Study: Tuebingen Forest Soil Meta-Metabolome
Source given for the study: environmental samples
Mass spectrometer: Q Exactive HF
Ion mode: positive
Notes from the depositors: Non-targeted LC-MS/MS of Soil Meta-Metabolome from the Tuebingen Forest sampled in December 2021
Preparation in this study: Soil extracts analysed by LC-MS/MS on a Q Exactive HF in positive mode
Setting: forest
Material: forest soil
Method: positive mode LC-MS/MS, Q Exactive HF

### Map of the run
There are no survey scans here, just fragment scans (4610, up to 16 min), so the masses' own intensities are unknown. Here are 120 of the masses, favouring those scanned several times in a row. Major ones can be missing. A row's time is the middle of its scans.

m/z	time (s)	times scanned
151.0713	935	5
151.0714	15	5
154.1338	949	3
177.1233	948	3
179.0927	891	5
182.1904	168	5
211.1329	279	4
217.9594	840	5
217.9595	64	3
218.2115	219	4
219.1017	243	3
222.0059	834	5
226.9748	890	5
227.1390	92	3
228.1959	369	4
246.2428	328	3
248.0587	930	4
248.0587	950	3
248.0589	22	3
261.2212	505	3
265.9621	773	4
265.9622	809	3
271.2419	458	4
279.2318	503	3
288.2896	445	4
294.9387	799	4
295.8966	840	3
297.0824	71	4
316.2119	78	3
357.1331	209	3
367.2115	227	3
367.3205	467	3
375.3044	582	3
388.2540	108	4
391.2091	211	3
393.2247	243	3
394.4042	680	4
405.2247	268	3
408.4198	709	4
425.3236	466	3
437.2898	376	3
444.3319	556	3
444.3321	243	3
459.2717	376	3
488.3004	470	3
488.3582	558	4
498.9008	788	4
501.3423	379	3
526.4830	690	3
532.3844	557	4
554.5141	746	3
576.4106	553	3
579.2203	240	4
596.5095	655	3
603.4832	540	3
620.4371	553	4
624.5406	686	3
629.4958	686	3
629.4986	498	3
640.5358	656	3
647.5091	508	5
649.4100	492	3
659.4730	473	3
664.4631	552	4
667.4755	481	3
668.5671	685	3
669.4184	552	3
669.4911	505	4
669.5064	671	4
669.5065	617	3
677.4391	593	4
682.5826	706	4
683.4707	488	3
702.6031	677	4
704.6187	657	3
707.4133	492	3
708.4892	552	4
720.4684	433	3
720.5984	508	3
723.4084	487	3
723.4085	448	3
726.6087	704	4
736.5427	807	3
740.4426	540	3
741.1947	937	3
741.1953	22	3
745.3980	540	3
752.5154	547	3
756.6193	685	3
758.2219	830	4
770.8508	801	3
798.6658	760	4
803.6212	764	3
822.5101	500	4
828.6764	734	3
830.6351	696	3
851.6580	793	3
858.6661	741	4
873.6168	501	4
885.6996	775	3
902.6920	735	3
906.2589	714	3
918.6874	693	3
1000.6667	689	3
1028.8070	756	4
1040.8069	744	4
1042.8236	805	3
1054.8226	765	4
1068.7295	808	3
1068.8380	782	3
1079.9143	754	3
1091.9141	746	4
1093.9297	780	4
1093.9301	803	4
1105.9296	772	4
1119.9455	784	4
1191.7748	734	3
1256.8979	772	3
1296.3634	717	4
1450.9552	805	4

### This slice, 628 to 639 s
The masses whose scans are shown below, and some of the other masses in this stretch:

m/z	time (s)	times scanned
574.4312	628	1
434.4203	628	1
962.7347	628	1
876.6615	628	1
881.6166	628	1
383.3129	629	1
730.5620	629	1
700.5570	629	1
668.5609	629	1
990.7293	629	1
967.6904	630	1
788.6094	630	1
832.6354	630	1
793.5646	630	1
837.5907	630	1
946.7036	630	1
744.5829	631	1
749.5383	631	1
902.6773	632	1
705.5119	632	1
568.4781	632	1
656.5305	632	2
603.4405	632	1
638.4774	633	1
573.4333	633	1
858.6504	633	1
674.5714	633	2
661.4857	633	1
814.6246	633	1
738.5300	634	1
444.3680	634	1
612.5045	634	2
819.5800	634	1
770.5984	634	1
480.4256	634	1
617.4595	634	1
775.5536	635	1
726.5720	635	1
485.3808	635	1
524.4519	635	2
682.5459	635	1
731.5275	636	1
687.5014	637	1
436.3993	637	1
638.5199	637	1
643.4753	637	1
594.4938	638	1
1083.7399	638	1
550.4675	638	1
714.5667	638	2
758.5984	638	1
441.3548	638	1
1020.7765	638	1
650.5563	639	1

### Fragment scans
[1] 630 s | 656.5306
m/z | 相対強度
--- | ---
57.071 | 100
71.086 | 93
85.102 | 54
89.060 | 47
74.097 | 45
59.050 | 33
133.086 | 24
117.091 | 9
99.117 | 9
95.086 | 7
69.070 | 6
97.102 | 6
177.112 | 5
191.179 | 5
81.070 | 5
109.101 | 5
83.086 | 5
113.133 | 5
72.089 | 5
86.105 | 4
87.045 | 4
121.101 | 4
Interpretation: Composition C34H74NO10+; not identified further. Confidence 0.99. Likely class: Organooxygen compounds.
Peak formulas, by exact mass: 191.179 C14H23+ | 117.091 C6H13O2+ | 113.133 C8H17+ | 109.101 C8H13+ | 99.117 C7H15+ | 97.102 C7H13+ | 95.086 C7H11+ | 87.045 C4H7O2+ | 85.102 C6H13+ | 83.086 C6H11+ | 81.070 C6H9+ | 71.086 C5H11+ | 69.070 C5H9+ | 59.050 C3H7O+ | 57.071 C4H9+

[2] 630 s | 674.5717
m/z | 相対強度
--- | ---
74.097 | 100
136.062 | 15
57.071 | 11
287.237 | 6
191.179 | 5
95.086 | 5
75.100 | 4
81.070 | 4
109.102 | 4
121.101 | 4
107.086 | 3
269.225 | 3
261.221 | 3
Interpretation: Small ions: 136.062 C5H6N5+, 95.086 C7H11+. Formula: undetermined. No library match.

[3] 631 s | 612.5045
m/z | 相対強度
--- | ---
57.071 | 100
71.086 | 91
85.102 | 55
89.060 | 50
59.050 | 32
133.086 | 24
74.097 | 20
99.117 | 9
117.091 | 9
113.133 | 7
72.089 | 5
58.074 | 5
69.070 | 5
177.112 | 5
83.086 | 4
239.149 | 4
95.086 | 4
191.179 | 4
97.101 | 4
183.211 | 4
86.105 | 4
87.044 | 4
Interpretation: Tentatively CCCCCCCCCCCCOCC(C)OCC(C)OCC(C)OCC(C)OCCOCCOCCOCCO or a related isomer (C32H66O9, [M+NH4]+). Confidence 0.56. Likely class: Organooxygen compounds.
Peak formulas, by exact mass: 239.149 C10H23O6+ | 191.179 C14H23+ | 117.091 C6H13O2+ | 113.133 C8H17+ | 99.117 C7H15+ | 97.101 C7H13+ | 95.086 C7H11+ | 85.102 C6H13+ | 83.086 C6H11+ | 71.086 C5H11+ | 69.070 C5H9+ | 59.050 C3H7O+ | 57.071 C4H9+

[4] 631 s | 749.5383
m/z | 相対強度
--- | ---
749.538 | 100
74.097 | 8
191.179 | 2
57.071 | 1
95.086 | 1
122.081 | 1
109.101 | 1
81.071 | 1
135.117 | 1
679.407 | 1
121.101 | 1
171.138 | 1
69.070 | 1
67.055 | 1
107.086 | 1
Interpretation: Composition C38H78NaO12+; not identified further. This ion alone may not settle the call.

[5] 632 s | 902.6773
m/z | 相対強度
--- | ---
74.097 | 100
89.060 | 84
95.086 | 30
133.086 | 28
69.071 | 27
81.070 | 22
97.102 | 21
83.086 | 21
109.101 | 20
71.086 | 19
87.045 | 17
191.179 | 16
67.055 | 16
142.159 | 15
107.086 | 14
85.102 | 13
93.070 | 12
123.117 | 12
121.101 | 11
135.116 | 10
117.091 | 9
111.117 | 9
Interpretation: Best ion formula, uncertain: C46H96NO15+. This scan alone may not settle the call. Confidence 0.76.
Peak formulas, by exact mass: 191.179 C14H23+ | 117.091 C6H13O2+ | 111.117 C8H15+ | 109.101 C8H13+ | 107.086 C8H11+ | 97.102 C7H13+ | 95.086 C7H11+ | 93.070 C7H9+ | 89.060 C4H9O2+ | 87.045 C4H7O2+ | 85.102 C6H13+ | 83.086 C6H11+ | 81.070 C6H9+ | 71.086 C5H11+ | 69.071 C5H9+ | 67.055 C5H7+

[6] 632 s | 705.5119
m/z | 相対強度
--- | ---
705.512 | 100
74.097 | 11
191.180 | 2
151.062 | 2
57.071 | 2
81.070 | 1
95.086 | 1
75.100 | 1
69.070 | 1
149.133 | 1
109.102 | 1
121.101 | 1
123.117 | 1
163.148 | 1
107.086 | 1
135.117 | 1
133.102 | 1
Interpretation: Best ion formula, uncertain: C36H74NaO11+. This ion alone may not settle the call.

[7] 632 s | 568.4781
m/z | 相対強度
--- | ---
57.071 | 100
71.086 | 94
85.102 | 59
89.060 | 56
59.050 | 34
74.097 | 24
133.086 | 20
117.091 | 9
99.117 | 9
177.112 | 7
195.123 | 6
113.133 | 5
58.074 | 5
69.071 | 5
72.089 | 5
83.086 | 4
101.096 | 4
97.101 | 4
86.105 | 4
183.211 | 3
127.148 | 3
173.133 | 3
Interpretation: Composition C30H66NO8+; not identified further. Confidence 0.99.
Peak formulas, by exact mass: 195.123 C8H19O5+ | 117.091 C6H13O2+ | 113.133 C8H17+ | 101.096 C6H13O+ | 99.117 C7H15+ | 97.101 C7H13+ | 85.102 C6H13+ | 83.086 C6H11+ | 71.086 C5H11+ | 69.071 C5H9+ | 59.050 C3H7O+ | 57.071 C4H9+

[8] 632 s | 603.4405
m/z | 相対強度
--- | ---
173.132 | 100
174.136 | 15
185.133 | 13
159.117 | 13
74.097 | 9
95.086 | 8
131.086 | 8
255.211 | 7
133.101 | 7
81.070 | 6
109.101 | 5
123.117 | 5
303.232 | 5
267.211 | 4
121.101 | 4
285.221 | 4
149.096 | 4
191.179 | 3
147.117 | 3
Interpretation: Candidate ion formulas, none certain: C40H59O4+ 0.70. Top candidate: [M+H]+ of C40H58O4. If C40H59O4+: fragment formulas: 303.232 C20H31O2+, 267.211 C20H27+, 255.211 C19H27+, 185.133 C14H17+, 173.132 C13H17+, 131.086 C10H11+, 109.101 C8H13+, 95.086 C7H11+, 81.070 C6H9+. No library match. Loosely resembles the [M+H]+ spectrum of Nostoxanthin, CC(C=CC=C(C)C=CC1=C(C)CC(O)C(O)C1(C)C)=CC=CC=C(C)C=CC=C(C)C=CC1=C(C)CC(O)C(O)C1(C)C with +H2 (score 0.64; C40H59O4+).

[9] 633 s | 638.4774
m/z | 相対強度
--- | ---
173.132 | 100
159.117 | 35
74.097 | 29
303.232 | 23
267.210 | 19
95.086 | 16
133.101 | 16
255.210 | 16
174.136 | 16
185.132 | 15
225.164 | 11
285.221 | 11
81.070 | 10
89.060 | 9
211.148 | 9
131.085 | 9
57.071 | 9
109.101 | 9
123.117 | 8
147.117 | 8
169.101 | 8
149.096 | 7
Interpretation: Composition C40H64NO5+; not identified further. Confidence 1.00.
Peak formulas, by exact mass: 303.232 C20H31O2+ | 267.210 C20H27+ | 255.210 C19H27+ | 225.164 C17H21+ | 211.148 C16H19+ | 185.132 C14H17+ | 173.132 C13H17+ | 169.101 C13H13+ | 149.096 C10H13O+ | 131.085 C10H11+ | 109.101 C8H13+ | 95.086 C7H11+ | 81.070 C6H9+ | 57.071 C4H9+

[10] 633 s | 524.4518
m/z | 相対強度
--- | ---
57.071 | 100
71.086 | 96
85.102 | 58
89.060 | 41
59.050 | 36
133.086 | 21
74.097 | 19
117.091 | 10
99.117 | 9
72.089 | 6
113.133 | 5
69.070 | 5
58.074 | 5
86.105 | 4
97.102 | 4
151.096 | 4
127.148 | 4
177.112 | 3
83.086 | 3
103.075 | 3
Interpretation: Ion C28H62NO7+, likely [M+NH4]+ of C28H58O7; structure open. Confidence 0.92. Likely class: Organooxygen compounds. This scan alone may not settle the call.
Peak formulas, by exact mass: 151.096 C6H15O4+ | 117.091 C6H13O2+ | 113.133 C8H17+ | 99.117 C7H15+ | 97.102 C7H13+ | 85.102 C6H13+ | 71.086 C5H11+ | 69.070 C5H9+ | 59.050 C3H7O+ | 57.071 C4H9+
Ranked candidates for C28H58O7 [M+NH4]+: 0.11 CCCCCCCCCCCCOCC(C)OCC(C)OCC(C)OCC(C)OCCOCCO | 0.08 CCCCCCCCCCOCC(C)OCC(C)OCC(C)OCC(C)OCC(C)OCC(C)O (in silico) | 0.81 something else

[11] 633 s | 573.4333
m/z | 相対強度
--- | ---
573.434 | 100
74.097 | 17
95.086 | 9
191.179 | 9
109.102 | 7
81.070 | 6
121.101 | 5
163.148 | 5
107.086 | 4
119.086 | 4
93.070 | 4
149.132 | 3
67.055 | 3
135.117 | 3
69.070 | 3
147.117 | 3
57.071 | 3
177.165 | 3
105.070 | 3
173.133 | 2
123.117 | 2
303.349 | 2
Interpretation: Composition C30H62NaO8+; not identified further. Confidence 0.96. Likely class: Organooxygen compounds. This ion alone may not settle the call.
Peak formulas, by exact mass: 573.434 C30H62NaO8+ (precursor) | 191.179 C14H23+ | 177.165 C13H21+ | 173.133 C13H17+ | 163.148 C12H19+ | 149.132 C11H17+ | 119.086 C9H11+ | 109.102 C8H13+ | 107.086 C8H11+ | 105.070 C8H9+ | 95.086 C7H11+ | 93.070 C7H9+ | 81.070 C6H9+ | 69.070 C5H9+ | 67.055 C5H7+ | 57.071 C4H9+

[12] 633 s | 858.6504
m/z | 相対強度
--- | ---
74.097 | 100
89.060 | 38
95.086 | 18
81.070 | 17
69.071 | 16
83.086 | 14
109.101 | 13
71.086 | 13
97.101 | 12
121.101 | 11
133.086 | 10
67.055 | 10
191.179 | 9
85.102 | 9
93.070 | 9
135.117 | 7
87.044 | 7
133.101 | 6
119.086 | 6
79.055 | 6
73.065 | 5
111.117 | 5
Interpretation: Best ion formula, uncertain: C44H92NO14+. This scan alone may not settle the call. Confidence 0.88.
Peak formulas, by exact mass: 191.179 C14H23+ | 119.086 C9H11+ | 111.117 C8H15+ | 109.101 C8H13+ | 97.101 C7H13+ | 95.086 C7H11+ | 93.070 C7H9+ | 89.060 C4H9O2+ | 87.044 C4H7O2+ | 85.102 C6H13+ | 83.086 C6H11+ | 81.070 C6H9+ | 79.055 C6H7+ | 73.065 C4H9O+ | 71.086 C5H11+ | 69.071 C5H9+ | 67.055 C5H7+

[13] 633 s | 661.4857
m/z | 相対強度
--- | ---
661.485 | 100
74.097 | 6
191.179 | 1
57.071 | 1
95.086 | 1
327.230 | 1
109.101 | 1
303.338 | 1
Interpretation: Composition C34H70NaO10+; not identified further. This ion alone may not settle the call.

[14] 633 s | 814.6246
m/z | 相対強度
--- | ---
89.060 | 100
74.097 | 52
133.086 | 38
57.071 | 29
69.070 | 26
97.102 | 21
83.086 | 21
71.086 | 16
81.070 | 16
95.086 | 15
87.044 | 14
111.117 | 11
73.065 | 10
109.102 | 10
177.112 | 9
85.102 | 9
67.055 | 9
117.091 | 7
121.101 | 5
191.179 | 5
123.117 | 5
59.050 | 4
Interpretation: Composition C42H88NO13+; not identified further. Confidence 0.97. Likely class: Organooxygen compounds.
Peak formulas, by exact mass: 191.179 C14H23+ | 177.112 C8H17O4+ | 117.091 C6H13O2+ | 111.117 C8H15+ | 109.102 C8H13+ | 97.102 C7H13+ | 95.086 C7H11+ | 89.060 C4H9O2+ | 87.044 C4H7O2+ | 85.102 C6H13+ | 83.086 C6H11+ | 81.070 C6H9+ | 73.065 C4H9O+ | 71.086 C5H11+ | 69.070 C5H9+ | 67.055 C5H7+ | 59.050 C3H7O+ | 57.071 C4H9+

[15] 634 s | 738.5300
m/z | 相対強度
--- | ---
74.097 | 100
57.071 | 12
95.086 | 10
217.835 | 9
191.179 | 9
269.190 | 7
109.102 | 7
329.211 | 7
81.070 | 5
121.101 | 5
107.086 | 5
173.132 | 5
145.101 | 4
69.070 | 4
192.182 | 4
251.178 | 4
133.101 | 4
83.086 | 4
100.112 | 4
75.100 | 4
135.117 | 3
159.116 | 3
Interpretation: Small ions: 109.102 C8H13+, 107.086 C8H11+, 95.086 C7H11+, 81.070 C6H9+. Formula: undetermined. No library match.

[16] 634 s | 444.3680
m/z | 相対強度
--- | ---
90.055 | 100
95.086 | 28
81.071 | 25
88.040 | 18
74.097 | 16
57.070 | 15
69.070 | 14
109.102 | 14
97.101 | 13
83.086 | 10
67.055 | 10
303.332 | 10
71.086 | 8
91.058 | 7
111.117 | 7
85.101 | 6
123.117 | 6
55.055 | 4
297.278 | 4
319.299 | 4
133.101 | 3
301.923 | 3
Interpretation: Ion C25H50NO5+, likely [M+H]+ of C25H49NO5; structure open. Confidence 0.81.
Peak formulas, by exact mass: 111.117 C8H15+ | 109.102 C8H13+ | 97.101 C7H13+ | 95.086 C7H11+ | 90.055 C3H8NO2+ | 88.040 C3H6NO2+ | 85.101 C6H13+ | 83.086 C6H11+ | 81.071 C6H9+ | 74.097 C4H12N+ | 71.086 C5H11+ | 69.070 C5H9+ | 67.055 C5H7+ | 57.070 C4H9+ | 55.055 C4H7+

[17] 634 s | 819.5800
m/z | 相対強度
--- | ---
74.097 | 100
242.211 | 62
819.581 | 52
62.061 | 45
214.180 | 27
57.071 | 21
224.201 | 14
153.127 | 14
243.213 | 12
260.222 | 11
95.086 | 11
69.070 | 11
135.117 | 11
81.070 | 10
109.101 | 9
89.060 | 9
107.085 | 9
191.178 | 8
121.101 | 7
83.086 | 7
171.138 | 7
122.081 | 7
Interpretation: Composition C42H84NaO13+; not identified further. This ion alone may not settle the call. Some main peaks are unassigned, so the spectrum may be mixed.

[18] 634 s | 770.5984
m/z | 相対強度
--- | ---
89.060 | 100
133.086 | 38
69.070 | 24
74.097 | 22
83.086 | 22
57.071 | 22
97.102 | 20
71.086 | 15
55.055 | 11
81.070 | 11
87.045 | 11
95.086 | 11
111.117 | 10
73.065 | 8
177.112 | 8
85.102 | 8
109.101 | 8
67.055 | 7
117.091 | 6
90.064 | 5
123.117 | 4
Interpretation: Composition C40H84NO12+; not identified further. Confidence 0.99.
Peak formulas, by exact mass: 177.112 C8H17O4+ | 117.091 C6H13O2+ | 111.117 C8H15+ | 109.101 C8H13+ | 97.102 C7H13+ | 95.086 C7H11+ | 89.060 C4H9O2+ | 87.045 C4H7O2+ | 85.102 C6H13+ | 83.086 C6H11+ | 81.070 C6H9+ | 73.065 C4H9O+ | 71.086 C5H11+ | 69.070 C5H9+ | 67.055 C5H7+ | 57.071 C4H9+ | 55.055 C4H7+

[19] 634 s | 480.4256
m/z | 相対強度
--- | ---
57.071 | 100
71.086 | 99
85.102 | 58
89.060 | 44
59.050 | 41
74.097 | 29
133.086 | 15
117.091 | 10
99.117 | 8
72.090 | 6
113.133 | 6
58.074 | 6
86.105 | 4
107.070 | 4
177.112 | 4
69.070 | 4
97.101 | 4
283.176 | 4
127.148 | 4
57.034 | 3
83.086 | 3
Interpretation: Composition C26H58NO6+; not identified further. Confidence 0.94. Likely class: Organooxygen compounds.
Peak formulas, by exact mass: 117.091 C6H13O2+ | 113.133 C8H17+ | 99.117 C7H15+ | 85.102 C6H13+ | 71.086 C5H11+ | 59.050 C3H7O+ | 57.071 C4H9+

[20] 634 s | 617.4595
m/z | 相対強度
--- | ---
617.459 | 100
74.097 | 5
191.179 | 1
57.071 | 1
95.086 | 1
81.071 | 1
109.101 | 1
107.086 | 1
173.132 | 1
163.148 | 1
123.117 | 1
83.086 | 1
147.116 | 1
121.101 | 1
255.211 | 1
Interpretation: Comes out with scan 3, and the two masses fit one molecule, C32H66O9, as [M+NH4]+ there and [M+Na]+ here. That would make the ion C32H66NaO9+.
Peak formulas, by exact mass: 617.459 C32H66NaO9+ (precursor) | 255.211 C19H27+ | 191.179 C14H23+ | 173.132 C13H17+ | 163.148 C12H19+ | 109.101 C8H13+ | 107.086 C8H11+ | 95.086 C7H11+ | 83.086 C6H11+ | 81.071 C6H9+ | 57.071 C4H9+

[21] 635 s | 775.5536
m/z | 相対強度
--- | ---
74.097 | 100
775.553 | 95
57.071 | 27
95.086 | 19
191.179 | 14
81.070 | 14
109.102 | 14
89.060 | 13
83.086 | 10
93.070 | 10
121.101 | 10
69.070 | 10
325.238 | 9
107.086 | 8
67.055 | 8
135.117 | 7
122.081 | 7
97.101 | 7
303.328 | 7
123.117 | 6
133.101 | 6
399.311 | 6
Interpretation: Ion C40H80NaO12+, likely [M+Na]+ of C40H80O12; structure open. This ion alone may not settle the call. Confidence 0.92.
Peak formulas, by exact mass: 775.553 C40H80NaO12+ (precursor) | 399.311 C23H43O5+ | 325.238 C19H33O4+ | 191.179 C14H23+ | 109.102 C8H13+ | 107.086 C8H11+ | 97.101 C7H13+ | 95.086 C7H11+ | 93.070 C7H9+ | 89.060 C4H9O2+ | 83.086 C6H11+ | 81.070 C6H9+ | 69.070 C5H9+ | 67.055 C5H7+ | 57.071 C4H9+

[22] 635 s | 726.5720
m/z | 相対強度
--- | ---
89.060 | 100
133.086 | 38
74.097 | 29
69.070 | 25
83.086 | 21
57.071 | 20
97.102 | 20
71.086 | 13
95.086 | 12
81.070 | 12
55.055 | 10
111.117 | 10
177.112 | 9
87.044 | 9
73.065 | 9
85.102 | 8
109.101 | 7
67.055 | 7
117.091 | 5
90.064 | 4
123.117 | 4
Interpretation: Composition C38H80NO11+; not identified further. Confidence 0.99. Likely class: Organooxygen compounds.
Peak formulas, by exact mass: 117.091 C6H13O2+ | 111.117 C8H15+ | 109.101 C8H13+ | 97.102 C7H13+ | 95.086 C7H11+ | 87.044 C4H7O2+ | 85.102 C6H13+ | 83.086 C6H11+ | 81.070 C6H9+ | 73.065 C4H9O+ | 71.086 C5H11+ | 69.070 C5H9+ | 67.055 C5H7+ | 57.071 C4H9+ | 55.055 C4H7+

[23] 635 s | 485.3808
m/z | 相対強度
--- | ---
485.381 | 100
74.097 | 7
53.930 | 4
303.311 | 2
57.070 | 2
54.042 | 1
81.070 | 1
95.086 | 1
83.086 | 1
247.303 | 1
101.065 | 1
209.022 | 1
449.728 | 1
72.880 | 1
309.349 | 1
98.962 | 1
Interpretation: Composition C26H54NaO6+; not identified further. This ion alone may not settle the call.

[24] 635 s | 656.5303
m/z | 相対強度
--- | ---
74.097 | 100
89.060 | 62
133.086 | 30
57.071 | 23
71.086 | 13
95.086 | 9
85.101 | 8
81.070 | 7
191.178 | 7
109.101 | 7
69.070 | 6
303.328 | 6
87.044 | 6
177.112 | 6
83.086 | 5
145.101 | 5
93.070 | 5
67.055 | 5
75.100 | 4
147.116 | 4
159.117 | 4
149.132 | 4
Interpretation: Composition C34H74NO10+; not identified further. Confidence 0.97. Likely class: Organooxygen compounds. This scan alone may not settle the call.
Peak formulas, by exact mass: 149.132 C11H17+ | 109.101 C8H13+ | 95.086 C7H11+ | 93.070 C7H9+ | 87.044 C4H7O2+ | 85.101 C6H13+ | 83.086 C6H11+ | 81.070 C6H9+ | 71.086 C5H11+ | 69.070 C5H9+ | 67.055 C5H7+ | 57.071 C4H9+

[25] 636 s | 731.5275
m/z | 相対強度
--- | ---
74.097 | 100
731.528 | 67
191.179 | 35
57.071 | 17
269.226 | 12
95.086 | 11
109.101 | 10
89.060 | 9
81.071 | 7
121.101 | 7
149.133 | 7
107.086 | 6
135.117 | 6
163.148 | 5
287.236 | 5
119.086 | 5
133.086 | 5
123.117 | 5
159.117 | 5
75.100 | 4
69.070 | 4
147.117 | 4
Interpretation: Composition C38H76NaO11+; not identified further. This ion alone may not settle the call.

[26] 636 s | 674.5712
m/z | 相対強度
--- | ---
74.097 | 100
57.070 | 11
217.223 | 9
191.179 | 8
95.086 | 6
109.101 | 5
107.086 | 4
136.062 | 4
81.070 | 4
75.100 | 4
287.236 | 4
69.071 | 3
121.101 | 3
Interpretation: Candidate ion formulas, none certain: C42H76NO5+ 0.59. If C42H76NO5+: fragments: 191.179 C14H23+, 109.101 C8H13+, 107.086 C8H11+, 95.086 C7H11+, 81.070 C6H9+, 57.070 C4H9+. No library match.

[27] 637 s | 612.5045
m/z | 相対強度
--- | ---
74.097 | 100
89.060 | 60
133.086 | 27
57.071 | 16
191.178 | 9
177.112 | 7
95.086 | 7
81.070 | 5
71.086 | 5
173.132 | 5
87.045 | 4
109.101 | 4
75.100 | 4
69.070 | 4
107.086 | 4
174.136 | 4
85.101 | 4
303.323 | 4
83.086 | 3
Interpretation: Best ion formula, uncertain: C32H70NO9+. Confidence 0.85. Likely class: Organooxygen compounds.
Peak formulas, by exact mass: 173.132 C13H17+ | 109.101 C8H13+ | 95.086 C7H11+ | 87.045 C4H7O2+ | 81.070 C6H9+ | 71.086 C5H11+ | 57.071 C4H9+

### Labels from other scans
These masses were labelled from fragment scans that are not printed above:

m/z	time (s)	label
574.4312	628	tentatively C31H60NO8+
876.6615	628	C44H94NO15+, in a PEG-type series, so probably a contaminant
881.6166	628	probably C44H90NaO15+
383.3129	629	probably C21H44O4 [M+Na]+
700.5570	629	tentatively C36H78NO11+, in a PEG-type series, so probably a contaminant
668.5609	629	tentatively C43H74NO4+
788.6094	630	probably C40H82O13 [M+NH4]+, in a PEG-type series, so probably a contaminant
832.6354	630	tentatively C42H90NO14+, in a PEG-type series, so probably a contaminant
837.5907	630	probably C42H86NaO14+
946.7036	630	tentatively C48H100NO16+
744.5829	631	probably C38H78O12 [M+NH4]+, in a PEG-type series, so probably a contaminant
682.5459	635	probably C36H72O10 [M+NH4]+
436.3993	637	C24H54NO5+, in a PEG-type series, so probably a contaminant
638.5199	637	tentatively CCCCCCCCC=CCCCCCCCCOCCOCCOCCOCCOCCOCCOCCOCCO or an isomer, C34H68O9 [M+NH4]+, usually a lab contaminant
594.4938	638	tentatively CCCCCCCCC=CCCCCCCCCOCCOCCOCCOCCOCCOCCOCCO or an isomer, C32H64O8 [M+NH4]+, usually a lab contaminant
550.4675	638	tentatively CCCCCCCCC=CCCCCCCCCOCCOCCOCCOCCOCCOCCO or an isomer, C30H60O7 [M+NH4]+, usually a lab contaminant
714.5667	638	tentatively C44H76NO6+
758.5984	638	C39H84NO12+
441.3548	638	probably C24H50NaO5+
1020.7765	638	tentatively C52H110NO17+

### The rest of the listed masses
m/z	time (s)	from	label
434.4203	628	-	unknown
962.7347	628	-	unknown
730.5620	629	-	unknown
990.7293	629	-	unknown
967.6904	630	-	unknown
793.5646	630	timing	probably [M+Na]+ of the molecule that gives 788.6094 (C40H82O13), in a PEG-type series, so probably a contaminant
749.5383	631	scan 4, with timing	probably [M+Na]+ of the molecule that gives 744.5829 (C38H78O12), in a PEG-type series, so probably a contaminant
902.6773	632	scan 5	tentatively C46H96NO15+
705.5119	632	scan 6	tentatively C36H74NaO11+
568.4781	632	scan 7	C30H66NO8+, in a PEG-type series, so probably a contaminant
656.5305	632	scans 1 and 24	C34H74NO10+, in a PEG-type series, so probably a contaminant
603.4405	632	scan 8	unknown
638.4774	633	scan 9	C40H64NO5+
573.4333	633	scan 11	probably C30H62NaO8+
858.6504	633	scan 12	tentatively C44H92NO14+
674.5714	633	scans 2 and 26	unknown
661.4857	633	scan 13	probably C34H70NaO10+
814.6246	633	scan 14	C42H88NO13+
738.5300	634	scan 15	unknown
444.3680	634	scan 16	probably C25H49NO5 [M+H]+
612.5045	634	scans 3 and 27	tentatively CCCCCCCCCCCCOCC(C)OCC(C)OCC(C)OCC(C)OCCOCCOCCOCCO or an isomer, C32H66O9 [M+NH4]+, usually a lab contaminant
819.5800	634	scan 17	probably C42H84NaO13+ (the spectrum may be mixed)
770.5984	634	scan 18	C40H84NO12+
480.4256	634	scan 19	C26H58NO6+, in a PEG-type series, so probably a contaminant
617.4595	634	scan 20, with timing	probably [M+Na]+ of the molecule that gives 612.5045 (C32H66O9), usually a lab contaminant
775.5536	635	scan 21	probably C40H80O12 [M+Na]+
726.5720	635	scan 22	C38H80NO11+
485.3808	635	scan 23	probably C26H54NaO6+
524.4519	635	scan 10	probably C28H58O7 [M+NH4]+, in a PEG-type series, so probably a contaminant
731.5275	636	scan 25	probably C38H76NaO11+
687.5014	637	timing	probably [M+Na]+ of the molecule that gives 682.5459 (C36H72O10)
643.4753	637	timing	probably [M+Na]+ of the molecule that gives 638.5199 (tentatively CCCCCCCCC=CCCCCCCCCOCCOCCOCCOCCOCCOCCOCCOCCO or an isomer), usually a lab contaminant
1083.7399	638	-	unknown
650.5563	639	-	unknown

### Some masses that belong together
- At 630 s, 2 masses probably come from one molecule, C40H82O13, in a PEG-type series, so probably a contaminant: 788.6094 [M+NH4]+ and 793.5646 [M+Na]+.
- At 631 s, 2 masses probably come from one molecule, C38H78O12, in a PEG-type series, so probably a contaminant: 744.5829 [M+NH4]+ and 749.5383 [M+Na]+.
- At 634 s, 2 masses probably come from one molecule, tentatively CCCCCCCCCCCCOCC(C)OCC(C)OCC(C)OCC(C)OCCOCCOCCOCCO or an isomer (C32H66O9), usually a lab contaminant: 612.5045 [M+NH4]+ and 617.4595 [M+Na]+.
- At 635 s, 2 masses probably come from one molecule, C36H72O10: 682.5459 [M+NH4]+ and 687.5014 [M+Na]+.
- At 637 s, 2 masses probably come from one molecule, tentatively CCCCCCCCC=CCCCCCCCCOCCOCCOCCOCCOCCOCCOCCOCCO or an isomer (C34H68O9), usually a lab contaminant: 638.5199 [M+NH4]+ and 643.4753 [M+Na]+.